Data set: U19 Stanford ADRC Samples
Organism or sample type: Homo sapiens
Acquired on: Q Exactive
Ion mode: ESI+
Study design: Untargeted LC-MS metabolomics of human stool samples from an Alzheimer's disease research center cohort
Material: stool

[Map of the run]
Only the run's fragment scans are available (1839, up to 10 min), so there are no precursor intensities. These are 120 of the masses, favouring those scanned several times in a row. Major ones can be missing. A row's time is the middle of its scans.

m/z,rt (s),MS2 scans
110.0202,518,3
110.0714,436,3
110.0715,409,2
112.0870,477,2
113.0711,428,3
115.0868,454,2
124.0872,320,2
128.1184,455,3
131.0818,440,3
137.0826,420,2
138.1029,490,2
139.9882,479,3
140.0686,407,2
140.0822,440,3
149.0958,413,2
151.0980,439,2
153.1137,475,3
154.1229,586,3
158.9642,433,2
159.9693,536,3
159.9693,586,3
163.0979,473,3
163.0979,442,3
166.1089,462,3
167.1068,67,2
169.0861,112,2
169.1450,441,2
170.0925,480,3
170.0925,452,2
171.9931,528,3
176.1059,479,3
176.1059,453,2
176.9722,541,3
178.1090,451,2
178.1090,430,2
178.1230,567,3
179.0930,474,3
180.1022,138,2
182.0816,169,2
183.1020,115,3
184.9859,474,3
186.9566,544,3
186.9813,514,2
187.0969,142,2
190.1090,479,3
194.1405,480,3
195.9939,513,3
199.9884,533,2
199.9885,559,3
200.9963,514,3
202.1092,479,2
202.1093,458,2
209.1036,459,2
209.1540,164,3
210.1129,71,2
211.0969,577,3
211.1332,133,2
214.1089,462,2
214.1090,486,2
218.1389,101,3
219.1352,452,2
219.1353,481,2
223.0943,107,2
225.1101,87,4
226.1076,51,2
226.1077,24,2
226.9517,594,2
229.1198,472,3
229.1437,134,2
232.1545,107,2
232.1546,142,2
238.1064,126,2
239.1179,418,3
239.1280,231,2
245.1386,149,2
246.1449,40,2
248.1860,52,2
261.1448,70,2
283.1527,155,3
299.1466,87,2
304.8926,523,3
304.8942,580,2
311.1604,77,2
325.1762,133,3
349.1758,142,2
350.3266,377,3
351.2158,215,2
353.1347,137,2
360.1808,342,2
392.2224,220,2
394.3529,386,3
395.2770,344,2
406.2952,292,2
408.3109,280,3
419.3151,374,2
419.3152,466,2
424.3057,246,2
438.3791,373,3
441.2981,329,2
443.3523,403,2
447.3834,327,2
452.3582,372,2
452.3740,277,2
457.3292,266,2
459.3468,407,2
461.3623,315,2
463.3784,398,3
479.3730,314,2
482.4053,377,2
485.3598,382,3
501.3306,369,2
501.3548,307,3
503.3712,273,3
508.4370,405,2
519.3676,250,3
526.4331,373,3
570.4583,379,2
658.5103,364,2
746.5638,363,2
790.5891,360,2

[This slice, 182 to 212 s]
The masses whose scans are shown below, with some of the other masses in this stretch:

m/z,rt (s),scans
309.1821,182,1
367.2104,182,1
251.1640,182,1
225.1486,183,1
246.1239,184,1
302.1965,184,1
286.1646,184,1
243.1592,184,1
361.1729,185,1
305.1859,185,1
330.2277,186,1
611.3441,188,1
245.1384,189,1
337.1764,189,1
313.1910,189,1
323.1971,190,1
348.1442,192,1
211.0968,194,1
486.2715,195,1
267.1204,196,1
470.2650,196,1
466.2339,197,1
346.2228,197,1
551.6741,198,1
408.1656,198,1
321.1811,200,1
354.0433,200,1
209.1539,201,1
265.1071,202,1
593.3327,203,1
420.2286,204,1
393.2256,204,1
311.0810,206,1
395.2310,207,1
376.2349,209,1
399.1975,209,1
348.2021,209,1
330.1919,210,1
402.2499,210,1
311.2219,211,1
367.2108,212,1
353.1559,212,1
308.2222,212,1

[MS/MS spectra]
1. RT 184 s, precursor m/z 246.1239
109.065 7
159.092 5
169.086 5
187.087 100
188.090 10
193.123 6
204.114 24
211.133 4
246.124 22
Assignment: C13H16N3O2+; most likely C13H15N3O2 as [M+H]+. No structure assigned. Estimated probability 0.93.
Structure candidates for C13H15N3O2 [M+H]+, most likely first: CC(=O)NC1CC2C(=O)Nc3ccccc3N2C1, p=0.10; 4-Acetamidoantipyrine, CC(=O)Nc1c(C)n(C)n(-c2ccccc2)c1=O, p=0.03; something else, p=0.87
Peak assignments: 109.065 C7H9O+ (C6H7N3O lost); 159.092 C10H11N2+ (C3H5NO2 lost); 187.087 C11H11N2O+ (C2H5NO lost); 204.114 C11H14N3O+ (C2H2O lost); 246.124 C13H16N3O2+ (precursor)

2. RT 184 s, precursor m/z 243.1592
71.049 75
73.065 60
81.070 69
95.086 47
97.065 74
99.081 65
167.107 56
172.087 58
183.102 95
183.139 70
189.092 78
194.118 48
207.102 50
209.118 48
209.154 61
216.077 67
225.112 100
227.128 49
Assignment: C13H23O4+; most likely C13H22O4 as [M+H]+. No structure assigned. Estimated probability 0.79.
Peak assignments: 71.049 C4H7O+ (C9H16O3 lost); 73.065 C4H9O+ (C9H14O3 lost); 81.070 C6H9+ (C7H14O4 lost); 95.086 C7H11+ (C6H12O4 lost); 97.065 C6H9O+ (C7H14O3 lost); 99.081 C6H11O+ (C7H12O3 lost); 167.107 C10H15O2+ (C3H8O2 lost); 183.102 C10H15O3+ (C3H8O lost); 183.139 C11H19O2+ (C2H4O2 lost); 209.118 C12H17O3+; 227.128 C12H19O4+ (CH4 lost)

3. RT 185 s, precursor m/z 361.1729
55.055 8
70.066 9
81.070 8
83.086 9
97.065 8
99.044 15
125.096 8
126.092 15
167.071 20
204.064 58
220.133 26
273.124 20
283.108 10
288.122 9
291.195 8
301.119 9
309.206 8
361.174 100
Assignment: Fragments with one fitting formula: 126.092 C7H12NO+, 125.096 C8H13O+, 99.044 C5H7O2+, 97.065 C6H9O+, 83.086 C6H11+, 81.070 C6H9+, 70.066 C4H8N+, 55.055 C4H7+. Possible markers: 70.066 (proline immonium).

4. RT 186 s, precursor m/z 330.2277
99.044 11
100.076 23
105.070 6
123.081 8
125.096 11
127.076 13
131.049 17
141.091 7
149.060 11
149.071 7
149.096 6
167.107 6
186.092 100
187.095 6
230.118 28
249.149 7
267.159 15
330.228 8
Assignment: Composition C17H32NO5+; not identified further. This scan alone may not settle the call. Much of the strong signal is not assigned to this ion.

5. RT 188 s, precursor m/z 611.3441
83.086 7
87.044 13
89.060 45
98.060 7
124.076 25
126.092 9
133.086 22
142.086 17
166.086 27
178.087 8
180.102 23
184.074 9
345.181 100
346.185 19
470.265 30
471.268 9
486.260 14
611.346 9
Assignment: C33H47N4O7+; most likely C33H46N4O7 as [M+H]+. No structure assigned. Estimated probability 0.83. Class: Tetrapyrroles and derivatives.
Structure candidates for C33H46N4O7 [M+H]+, most likely first: CCC1C(C=C2NC(Cc3[nH]c(CC4NC(=O)C(C(C)O)=C4C)c(C)c3CCC(=O)O)=C(CCC(=O)O)C2C)NC(=O)C1C, p=0.09; CCC1C(CC2=NC(Cc3[nH]c(CC4NC(=O)C(CCO)=C4C)c(C)c3CCC(=O)O)C(CCC(=O)O)=C2C)NC(=O)C1C (in silico), p=0.07; CCC1=C(C)C(Cc2[nH]c(Cc3[nH]c(CC4NC(=O)C(C)C4CCO)c(C)c3CCC(=O)O)c(CCC(=O)O)c2C)NC1=O (in silico), p=0.04; something else, p=0.80
Peak assignments: 83.086 C6H11+; 87.044 C4H7O2+; 98.060 C5H8NO+; 124.076 C7H10NO+; 126.092 C7H12NO+; 142.086 C7H12NO2+; 166.086 C9H12NO2+; 178.087 C10H12NO2+; 180.102 C10H14NO2+; 345.181 C19H25N2O4+; 470.265 C26H36N3O5+ (C7H11NO2 lost); 486.260 C26H36N3O6+ (C7H11NO lost); 611.346 C33H47N4O7+ (precursor)

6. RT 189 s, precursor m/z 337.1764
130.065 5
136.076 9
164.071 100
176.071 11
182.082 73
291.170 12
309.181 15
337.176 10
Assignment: Composition C17H25N2O5+; not identified further. Estimated probability 0.92.
Peak assignments: 130.065 C9H8N+; 136.076 C8H10NO+; 164.071 C9H10NO2+ (C8H15NO3 lost); 176.071 C10H10NO2+ (C7H15NO3 lost); 182.082 C9H12NO3+ (C8H13NO2 lost); 291.170 C16H23N2O3+ (CH2O2 lost); 309.181 C16H25N2O4+ (CO lost); 337.176 C17H25N2O5+ (precursor)

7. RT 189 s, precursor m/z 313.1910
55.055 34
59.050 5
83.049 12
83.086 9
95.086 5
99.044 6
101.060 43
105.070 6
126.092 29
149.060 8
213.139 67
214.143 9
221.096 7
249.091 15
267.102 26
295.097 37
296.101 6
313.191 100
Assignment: Fragments with one fitting formula: 126.092 C7H12NO+, 105.070 C8H9+, 101.060 C5H9O2+, 99.044 C5H7O2+, 95.086 C7H11+, 83.086 C6H11+, 83.049 C5H7O+, 59.050 C3H7O+, 55.055 C4H7+.

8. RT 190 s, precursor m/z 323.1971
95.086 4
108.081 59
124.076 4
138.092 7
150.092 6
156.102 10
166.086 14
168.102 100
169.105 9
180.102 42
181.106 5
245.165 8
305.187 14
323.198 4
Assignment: Best ion formula, uncertain: C17H27N2O4+. Estimated probability 0.64.
Peak assignments: 95.086 C7H11+; 108.081 C7H10N+; 124.076 C7H10NO+ (C10H17NO3 lost); 138.092 C8H12NO+ (C9H15NO3 lost); 150.092 C9H12NO+ (C8H15NO3 lost); 156.102 C8H14NO2+ (C9H13NO2 lost); 166.086 C9H12NO2+ (C8H15NO2 lost); 168.102 C9H14NO2+ (C8H13NO2 lost); 180.102 C10H14NO2+ (C7H13NO2 lost); 245.165 C15H21N2O+ (C2H6O3 lost); 305.187 C17H25N2O3+ (H2O lost); 323.198 C17H27N2O4+ (precursor)

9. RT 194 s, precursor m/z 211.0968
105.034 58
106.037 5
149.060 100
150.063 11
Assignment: [M+H]+ of C11H14O4; a weak lead is 2-(2-Hydroxyethoxy)ethyl benzoate, O=C(OCCOCCO)c1ccccc1 or something close to it. Estimated probability 0.52. Class: Benzene and substituted derivatives.
Structure candidates for C11H14O4 [M+H]+, most likely first: 2-(2-Hydroxyethoxy)ethyl benzoate, O=C(OCCOCCO)c1ccccc1, p=0.44; something else, p=0.56
Peak assignments: 105.034 C7H5O+ (C4H10O3 lost); 149.060 C9H9O2+ (C2H6O2 lost)

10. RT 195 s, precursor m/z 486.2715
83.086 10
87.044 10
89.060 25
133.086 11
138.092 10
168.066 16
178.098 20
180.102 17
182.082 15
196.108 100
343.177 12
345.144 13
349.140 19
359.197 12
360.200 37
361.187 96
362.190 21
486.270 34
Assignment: Fragments with one fitting formula: 168.066 C8H10NO3+, 138.092 C8H12NO+, 133.086 C6H13O3+, 89.060 C4H9O2+, 87.044 C4H7O2+, 83.086 C6H11+. Possible markers: 89.060 (polyethylene glycol unit).

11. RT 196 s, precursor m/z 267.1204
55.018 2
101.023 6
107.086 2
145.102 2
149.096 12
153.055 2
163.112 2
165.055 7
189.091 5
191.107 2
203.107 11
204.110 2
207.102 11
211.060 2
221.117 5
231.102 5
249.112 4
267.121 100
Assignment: C12H20NaO5+; most likely C12H20O5 as [M+Na]+. No structure assigned. This scan alone may not settle the call. Estimated probability 0.77.
Peak assignments: 55.018 C3H3O+; 101.023 C4H5O3+ (C8H15NaO2 lost); 107.086 C8H11+ (C4H9NaO5 lost); 145.102 C11H13+; 149.096 C10H13O+; 153.055 C8H9O3+; 163.112 C11H15O+; 165.055 C9H9O3+; 189.091 C12H13O2+; 191.107 C12H15O2+; 207.102 C12H15O3+; 267.121 C12H20NaO5+ (precursor)

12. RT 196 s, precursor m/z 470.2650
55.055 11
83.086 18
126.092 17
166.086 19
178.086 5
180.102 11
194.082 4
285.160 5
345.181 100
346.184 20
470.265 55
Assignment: Best ion formula, uncertain: C26H36N3O5+. Possibly formed in the source. Estimated probability 0.74.
Peak assignments: 55.055 C4H7+; 83.086 C6H11+; 126.092 C7H12NO+; 166.086 C9H12NO2+; 178.086 C10H12NO2+; 180.102 C10H14NO2+; 194.082 C10H12NO3+; 285.160 C17H21N2O2+ (C9H15NO3 lost); 345.181 C19H25N2O4+ (C7H11NO lost); 470.265 C26H36N3O5+ (precursor)

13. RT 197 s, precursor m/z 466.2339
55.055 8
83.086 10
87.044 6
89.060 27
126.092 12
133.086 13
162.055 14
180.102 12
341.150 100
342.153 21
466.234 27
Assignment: Best ion formula, uncertain: C26H32N3O5+. Estimated probability 0.51.
Peak assignments: 55.055 C4H7+; 83.086 C6H11+; 87.044 C4H7O2+; 126.092 C7H12NO+; 162.055 C9H8NO2+; 180.102 C10H14NO2+; 341.150 C19H21N2O4+ (C7H11NO lost); 466.234 C26H32N3O5+ (precursor)

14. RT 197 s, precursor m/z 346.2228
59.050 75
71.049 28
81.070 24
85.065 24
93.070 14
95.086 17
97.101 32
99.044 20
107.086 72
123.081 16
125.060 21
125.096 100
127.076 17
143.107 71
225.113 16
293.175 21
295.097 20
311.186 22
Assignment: C17H32NO6+; most likely C17H28O6 as [M+NH4]+. No structure assigned. Estimated probability 0.83.
Peak assignments: 59.050 C3H7O+; 71.049 C4H7O+; 81.070 C6H9+; 85.065 C5H9O+; 93.070 C7H9+; 95.086 C7H11+; 97.101 C7H13+; 99.044 C5H7O2+; 107.086 C8H11+; 123.081 C8H11O+; 125.060 C7H9O2+; 125.096 C8H13O+; 127.076 C7H11O2+; 143.107 C8H15O2+; 293.175 C17H25O4+ (2 H2O + NH3 lost); 311.186 C17H27O5+ (H2O + NH3 lost)

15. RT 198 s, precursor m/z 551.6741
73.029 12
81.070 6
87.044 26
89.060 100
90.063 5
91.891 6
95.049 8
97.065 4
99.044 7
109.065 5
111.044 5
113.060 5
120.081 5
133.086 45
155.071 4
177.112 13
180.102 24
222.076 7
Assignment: Fragments with one fitting formula: 133.086 C6H13O3+, 111.044 C6H7O2+, 99.044 C5H7O2+, 95.049 C6H7O+, 89.060 C4H9O2+, 87.044 C4H7O2+, 81.070 C6H9+, 73.029 C3H5O2+. Possible markers: 133.086 (polyethylene glycol unit), 89.060 (polyethylene glycol unit).

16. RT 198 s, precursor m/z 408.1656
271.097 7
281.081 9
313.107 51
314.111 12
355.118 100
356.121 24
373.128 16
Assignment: [M+NH4]+ of C20H22O8; best candidate, uncertain: COc1cc(CCC(=O)O)cc(-c2cc(CCC(=O)O)cc(OC)c2O)c1O. Estimated probability 0.64. Class: Phenylpropanoic acids.
Structure candidates for C20H22O8 [M+NH4]+, most likely first: COc1cc(CCC(=O)O)cc(-c2cc(CCC(=O)O)cc(OC)c2O)c1O, p=0.64; something else, p=0.36
Peak assignments: 271.097 C16H15O4+ (C4H11NO4 lost); 281.081 C17H13O4+; 313.107 C18H17O5+; 355.118 C20H19O6+ (2 H2O + NH3 lost); 373.128 C20H21O7+ (H2O + NH3 lost)

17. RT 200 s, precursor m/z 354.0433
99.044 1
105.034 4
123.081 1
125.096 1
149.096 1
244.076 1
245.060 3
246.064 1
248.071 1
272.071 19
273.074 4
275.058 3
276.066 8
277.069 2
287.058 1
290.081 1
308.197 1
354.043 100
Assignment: C18H12NO5S+; most likely C18H11NO5S as [M+H]+. No structure assigned. Estimated probability 0.94.
Structure candidates for C18H11NO5S [M+H]+, most likely first: 2-(1,3-dioxoinden-2-yl)quinoline-8-sulfonic acid, O=C1c2ccccc2C(=O)C1c1ccc2cccc(S(=O)(=O)O)c2n1, p=0.34; 9-hydroxy-3-oxo-1-phenylbenzo[f]isoindole-4-sulfonic acid, O=C1N=C(c2ccccc2)c2c1c(S(=O)(=O)O)c1ccccc1c2O, p=0.08; 2-(1,3-dioxoinden-2-yl)quinoline-6-sulfonic acid, O=C1c2ccccc2C(=O)C1c1ccc2cc(S(=O)(=O)O)ccc2n1, p=0.05; something else, p=0.53
Peak assignments: 105.034 C7H5O+; 244.076 C17H10NO+ (CH2O4S lost); 245.060 C17H9O2+ (CH3NO3S lost); 248.071 C16H10NO2+ (C2H2O3S lost); 272.071 C18H10NO2+ (H2O3S lost); 275.058 C17H9NO3+•; 276.066 C17H10NO3+ (CH2O2S lost); 290.081 C18H12NO3+ (O2S lost); 354.043 C18H12NO5S+ (precursor)

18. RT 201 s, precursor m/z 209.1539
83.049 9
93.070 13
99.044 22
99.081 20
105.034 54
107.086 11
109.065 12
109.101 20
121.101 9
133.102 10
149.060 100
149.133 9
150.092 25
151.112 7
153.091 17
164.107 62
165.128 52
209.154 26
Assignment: C13H21O2+; most likely C13H20O2 as [M+H]+. No structure assigned. Estimated probability 0.89.
Peak assignments: 83.049 C5H7O+ (C8H14O lost); 93.070 C7H9+ (C6H12O2 lost); 99.044 C5H7O2+ (C8H14 lost); 99.081 C6H11O+ (C7H10O lost); 105.034 C7H5O+; 107.086 C8H11+ (C5H10O2 lost); 109.065 C7H9O+ (C6H12O lost); 109.101 C8H13+ (C5H8O2 lost); 121.101 C9H13+ (C4H8O2 lost); 133.102 C10H13+ (C3H8O2 lost); 149.133 C11H17+ (C2H4O2 lost); 151.112 C10H15O+ (C3H6O lost); 153.091 C9H13O2+ (C4H8 lost); 165.128 C11H17O+ (C2H4O lost); 209.154 C13H21O2+ (precursor)

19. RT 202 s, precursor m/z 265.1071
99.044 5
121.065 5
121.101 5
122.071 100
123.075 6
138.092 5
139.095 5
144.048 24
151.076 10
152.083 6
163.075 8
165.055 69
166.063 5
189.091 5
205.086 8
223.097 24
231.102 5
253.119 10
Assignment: Best ion formula, uncertain: C14H17O5+.

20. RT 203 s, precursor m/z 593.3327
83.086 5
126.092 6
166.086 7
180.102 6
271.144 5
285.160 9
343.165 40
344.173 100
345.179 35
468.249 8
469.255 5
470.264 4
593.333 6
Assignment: C33H45N4O6+; most likely C33H44N4O6 as [M+H]+. No structure assigned. Estimated probability 0.72. Class: Tetrapyrroles and derivatives.
Structure candidates for C33H44N4O6 [M+H]+, most likely first: CCC1=C(C)C(Cc2[nH]c(C=C3N=C(CC4NC(=O)C(C)C4CC)C(C)=C3CCC(=O)O)c(CCC(=O)O)c2C)NC1=O (in silico), p=0.16; something else, p=0.84
Peak assignments: 83.086 C6H11+; 126.092 C7H12NO+; 166.086 C9H12NO2+; 180.102 C10H14NO2+; 271.144 C16H19N2O2+; 285.160 C17H21N2O2+; 343.165 C19H23N2O4+; 344.173 C19H24N2O4+•; 468.249 C26H34N3O5+ (C7H11NO lost); 470.264 C26H36N3O5+ (C7H9NO lost); 593.333 C33H45N4O6+ (precursor)

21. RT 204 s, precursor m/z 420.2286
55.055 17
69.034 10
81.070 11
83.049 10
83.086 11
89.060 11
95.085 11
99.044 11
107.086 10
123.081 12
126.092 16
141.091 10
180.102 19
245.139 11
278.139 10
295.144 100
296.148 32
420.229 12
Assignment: Best ion formula, uncertain: C25H30N3O3+. This scan alone may not settle the call. Estimated probability 0.69.
Peak assignments: 55.055 C4H7+; 69.034 C4H5O+; 81.070 C6H9+; 83.049 C5H7O+; 83.086 C6H11+; 95.085 C7H11+; 99.044 C5H7O2+; 107.086 C8H11+; 123.081 C8H11O+; 126.092 C7H12NO+; 141.091 C8H13O2+; 180.102 C10H14NO2+; 295.144 C18H19N2O2+ (C7H11NO lost); 420.229 C25H30N3O3+ (precursor)

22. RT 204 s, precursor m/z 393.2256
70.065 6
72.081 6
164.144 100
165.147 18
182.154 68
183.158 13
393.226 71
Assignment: Best ion formula, uncertain: C20H34NaO6+. This scan alone may not settle the call.

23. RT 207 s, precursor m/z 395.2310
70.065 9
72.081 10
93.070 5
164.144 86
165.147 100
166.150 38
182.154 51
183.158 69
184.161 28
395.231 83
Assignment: Fragments with one fitting formula: 164.144 C11H18N+, 93.070 C7H9+, 72.081 C4H10N+, 70.065 C4H8N+.

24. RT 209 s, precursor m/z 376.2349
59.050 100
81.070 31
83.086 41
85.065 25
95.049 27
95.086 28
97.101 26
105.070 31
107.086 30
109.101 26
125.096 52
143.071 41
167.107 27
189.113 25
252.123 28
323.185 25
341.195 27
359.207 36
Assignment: C18H34NO7+; most likely C18H30O7 as [M+NH4]+. No structure assigned. Estimated probability 0.95.
Peak assignments: 59.050 C3H7O+; 81.070 C6H9+; 83.086 C6H11+; 85.065 C5H9O+; 95.049 C6H7O+; 95.086 C7H11+; 97.101 C7H13+; 105.070 C8H9+; 107.086 C8H11+; 109.101 C8H13+; 125.096 C8H13O+; 143.071 C7H11O3+; 167.107 C10H15O2+; 189.113 C9H17O4+ (C9H17NO3 lost); 323.185 C18H27O5+ (2 H2O + NH3 lost); 359.207 C18H31O7+ (NH3 lost)

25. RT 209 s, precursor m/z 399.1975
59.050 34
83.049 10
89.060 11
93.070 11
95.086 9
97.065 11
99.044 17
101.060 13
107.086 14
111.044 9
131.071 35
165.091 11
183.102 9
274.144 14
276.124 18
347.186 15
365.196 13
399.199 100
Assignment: Candidate ion formulas, none certain: C15H31N2O10+, score 0.22. Fragments with one fitting formula: 131.071 C6H11O3+, 111.044 C6H7O2+, 107.086 C8H11+, 101.060 C5H9O2+, 99.044 C5H7O2+, 97.065 C6H9O+, 95.086 C7H11+, 93.070 C7H9+, 89.060 C4H9O2+, 83.049 C5H7O+, 59.050 C3H7O+. Possible markers: 89.060 (polyethylene glycol unit).

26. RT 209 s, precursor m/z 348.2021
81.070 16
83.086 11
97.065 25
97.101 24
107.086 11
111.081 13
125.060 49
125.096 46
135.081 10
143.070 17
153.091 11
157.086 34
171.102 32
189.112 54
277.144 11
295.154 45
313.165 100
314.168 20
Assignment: Best ion formula, uncertain: C16H30NO7+.
Peak assignments: 81.070 C6H9+; 83.086 C6H11+; 97.065 C6H9O+; 97.101 C7H13+; 107.086 C8H11+; 111.081 C7H11O+; 125.060 C7H9O2+; 125.096 C8H13O+; 135.081 C9H11O+; 143.070 C7H11O3+; 153.091 C9H13O2+ (C7H17NO5 lost); 157.086 C8H13O3+ (C8H17NO4 lost); 171.102 C9H15O3+ (C7H15NO4 lost); 189.112 C9H17O4+ (C7H13NO3 lost); 277.144 C16H21O4+; 295.154 C16H23O5+ (2 H2O + NH3 lost); 313.165 C16H25O6+ (H2O + NH3 lost)

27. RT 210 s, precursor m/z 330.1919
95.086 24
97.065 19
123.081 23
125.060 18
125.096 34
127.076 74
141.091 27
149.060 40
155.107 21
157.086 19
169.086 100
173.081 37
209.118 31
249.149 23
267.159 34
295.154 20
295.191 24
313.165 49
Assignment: C16H28NO6+; most likely C16H24O6 as [M+NH4]+. No structure assigned. Estimated probability 0.89.
Peak assignments: 95.086 C7H11+; 97.065 C6H9O+; 123.081 C8H11O+; 125.060 C7H9O2+; 125.096 C8H13O+; 127.076 C7H11O2+; 141.091 C8H13O2+ (C8H15NO4 lost); 149.060 C9H9O2+; 155.107 C9H15O2+ (C7H13NO4 lost); 157.086 C8H13O3+ (C8H15NO3 lost); 169.086 C9H13O3+ (C7H15NO3 lost); 173.081 C8H13O4+ (C8H15NO2 lost); 209.118 C12H17O3+ (C4H11NO3 lost); 249.149 C15H21O3+; 267.159 C15H23O4+ (CH5NO2 lost); 295.154 C16H23O5+ (H2O + NH3 lost); 313.165 C16H25O6+ (NH3 lost)

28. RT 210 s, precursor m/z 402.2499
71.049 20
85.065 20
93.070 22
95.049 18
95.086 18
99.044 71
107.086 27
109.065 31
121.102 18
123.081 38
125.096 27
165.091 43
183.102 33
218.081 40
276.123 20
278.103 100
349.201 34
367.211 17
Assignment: Best ion formula, uncertain: C20H36NO7+. Estimated probability 0.63.
Peak assignments: 71.049 C4H7O+; 85.065 C5H9O+; 93.070 C7H9+; 95.049 C6H7O+; 95.086 C7H11+; 99.044 C5H7O2+; 107.086 C8H11+; 109.065 C7H9O+; 121.102 C9H13+; 123.081 C8H11O+; 125.096 C8H13O+; 165.091 C10H13O2+; 183.102 C10H15O3+; 218.081 C12H12NO3+; 349.201 C20H29O5+ (2 H2O + NH3 lost); 367.211 C20H31O6+ (H2O + NH3 lost)

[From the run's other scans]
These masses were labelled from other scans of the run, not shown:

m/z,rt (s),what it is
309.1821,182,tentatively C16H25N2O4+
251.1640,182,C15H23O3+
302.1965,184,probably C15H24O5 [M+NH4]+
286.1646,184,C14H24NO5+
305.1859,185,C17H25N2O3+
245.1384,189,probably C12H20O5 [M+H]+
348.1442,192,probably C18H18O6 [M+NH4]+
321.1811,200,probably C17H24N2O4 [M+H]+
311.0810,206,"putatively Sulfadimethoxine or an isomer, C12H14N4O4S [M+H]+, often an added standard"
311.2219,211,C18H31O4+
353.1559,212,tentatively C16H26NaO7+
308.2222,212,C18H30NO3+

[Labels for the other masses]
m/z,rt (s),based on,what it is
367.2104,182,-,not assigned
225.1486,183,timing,probably [M+H-H2O]+ of the molecule that gives 243.1592 (C13H22O4)
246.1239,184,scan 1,probably C13H15N3O2 [M+H]+
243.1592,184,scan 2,probably C13H22O4 [M+H]+
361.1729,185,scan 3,not assigned
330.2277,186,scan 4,probably C17H32NO5+ (the spectrum may be mixed)
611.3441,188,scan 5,probably C33H46N4O7 [M+H]+
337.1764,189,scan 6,C17H25N2O5+
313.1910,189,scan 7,not assigned
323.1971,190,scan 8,tentatively C17H27N2O4+
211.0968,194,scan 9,"tentatively 2-(2-Hydroxyethoxy)ethyl benzoate or an isomer, C11H14O4 [M+H]+, usually a lab contaminant"
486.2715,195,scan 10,not assigned
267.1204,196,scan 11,probably C12H20O5 [M+Na]+
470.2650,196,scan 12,tentatively C26H36N3O5+
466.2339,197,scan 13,tentatively C26H32N3O5+
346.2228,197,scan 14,probably C17H28O6 [M+NH4]+
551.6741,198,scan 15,not assigned
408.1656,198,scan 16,"tentatively COc1cc(CCC(=O)O)cc(-c2cc(CCC(=O)O)cc(OC)c2O)c1O, C20H22O8 [M+NH4]+"
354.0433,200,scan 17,probably C18H11NO5S [M+H]+
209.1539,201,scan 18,probably C13H20O2 [M+H]+
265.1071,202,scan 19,tentatively C14H17O5+
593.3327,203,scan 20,probably C33H44N4O6 [M+H]+
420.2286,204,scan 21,tentatively C25H30N3O3+
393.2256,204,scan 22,tentatively C20H34NaO6+
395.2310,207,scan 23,not assigned
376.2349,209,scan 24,probably C18H30O7 [M+NH4]+
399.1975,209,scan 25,not assigned
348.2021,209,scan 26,tentatively C16H30NO7+
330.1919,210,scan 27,probably C16H24O6 [M+NH4]+
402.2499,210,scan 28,tentatively C20H36NO7+
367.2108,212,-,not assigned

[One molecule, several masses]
- At 184 s, 2 masses probably come from one molecule, C13H22O4: 243.1592 [M+H]+ and 225.1486 [M+H-H2O]+.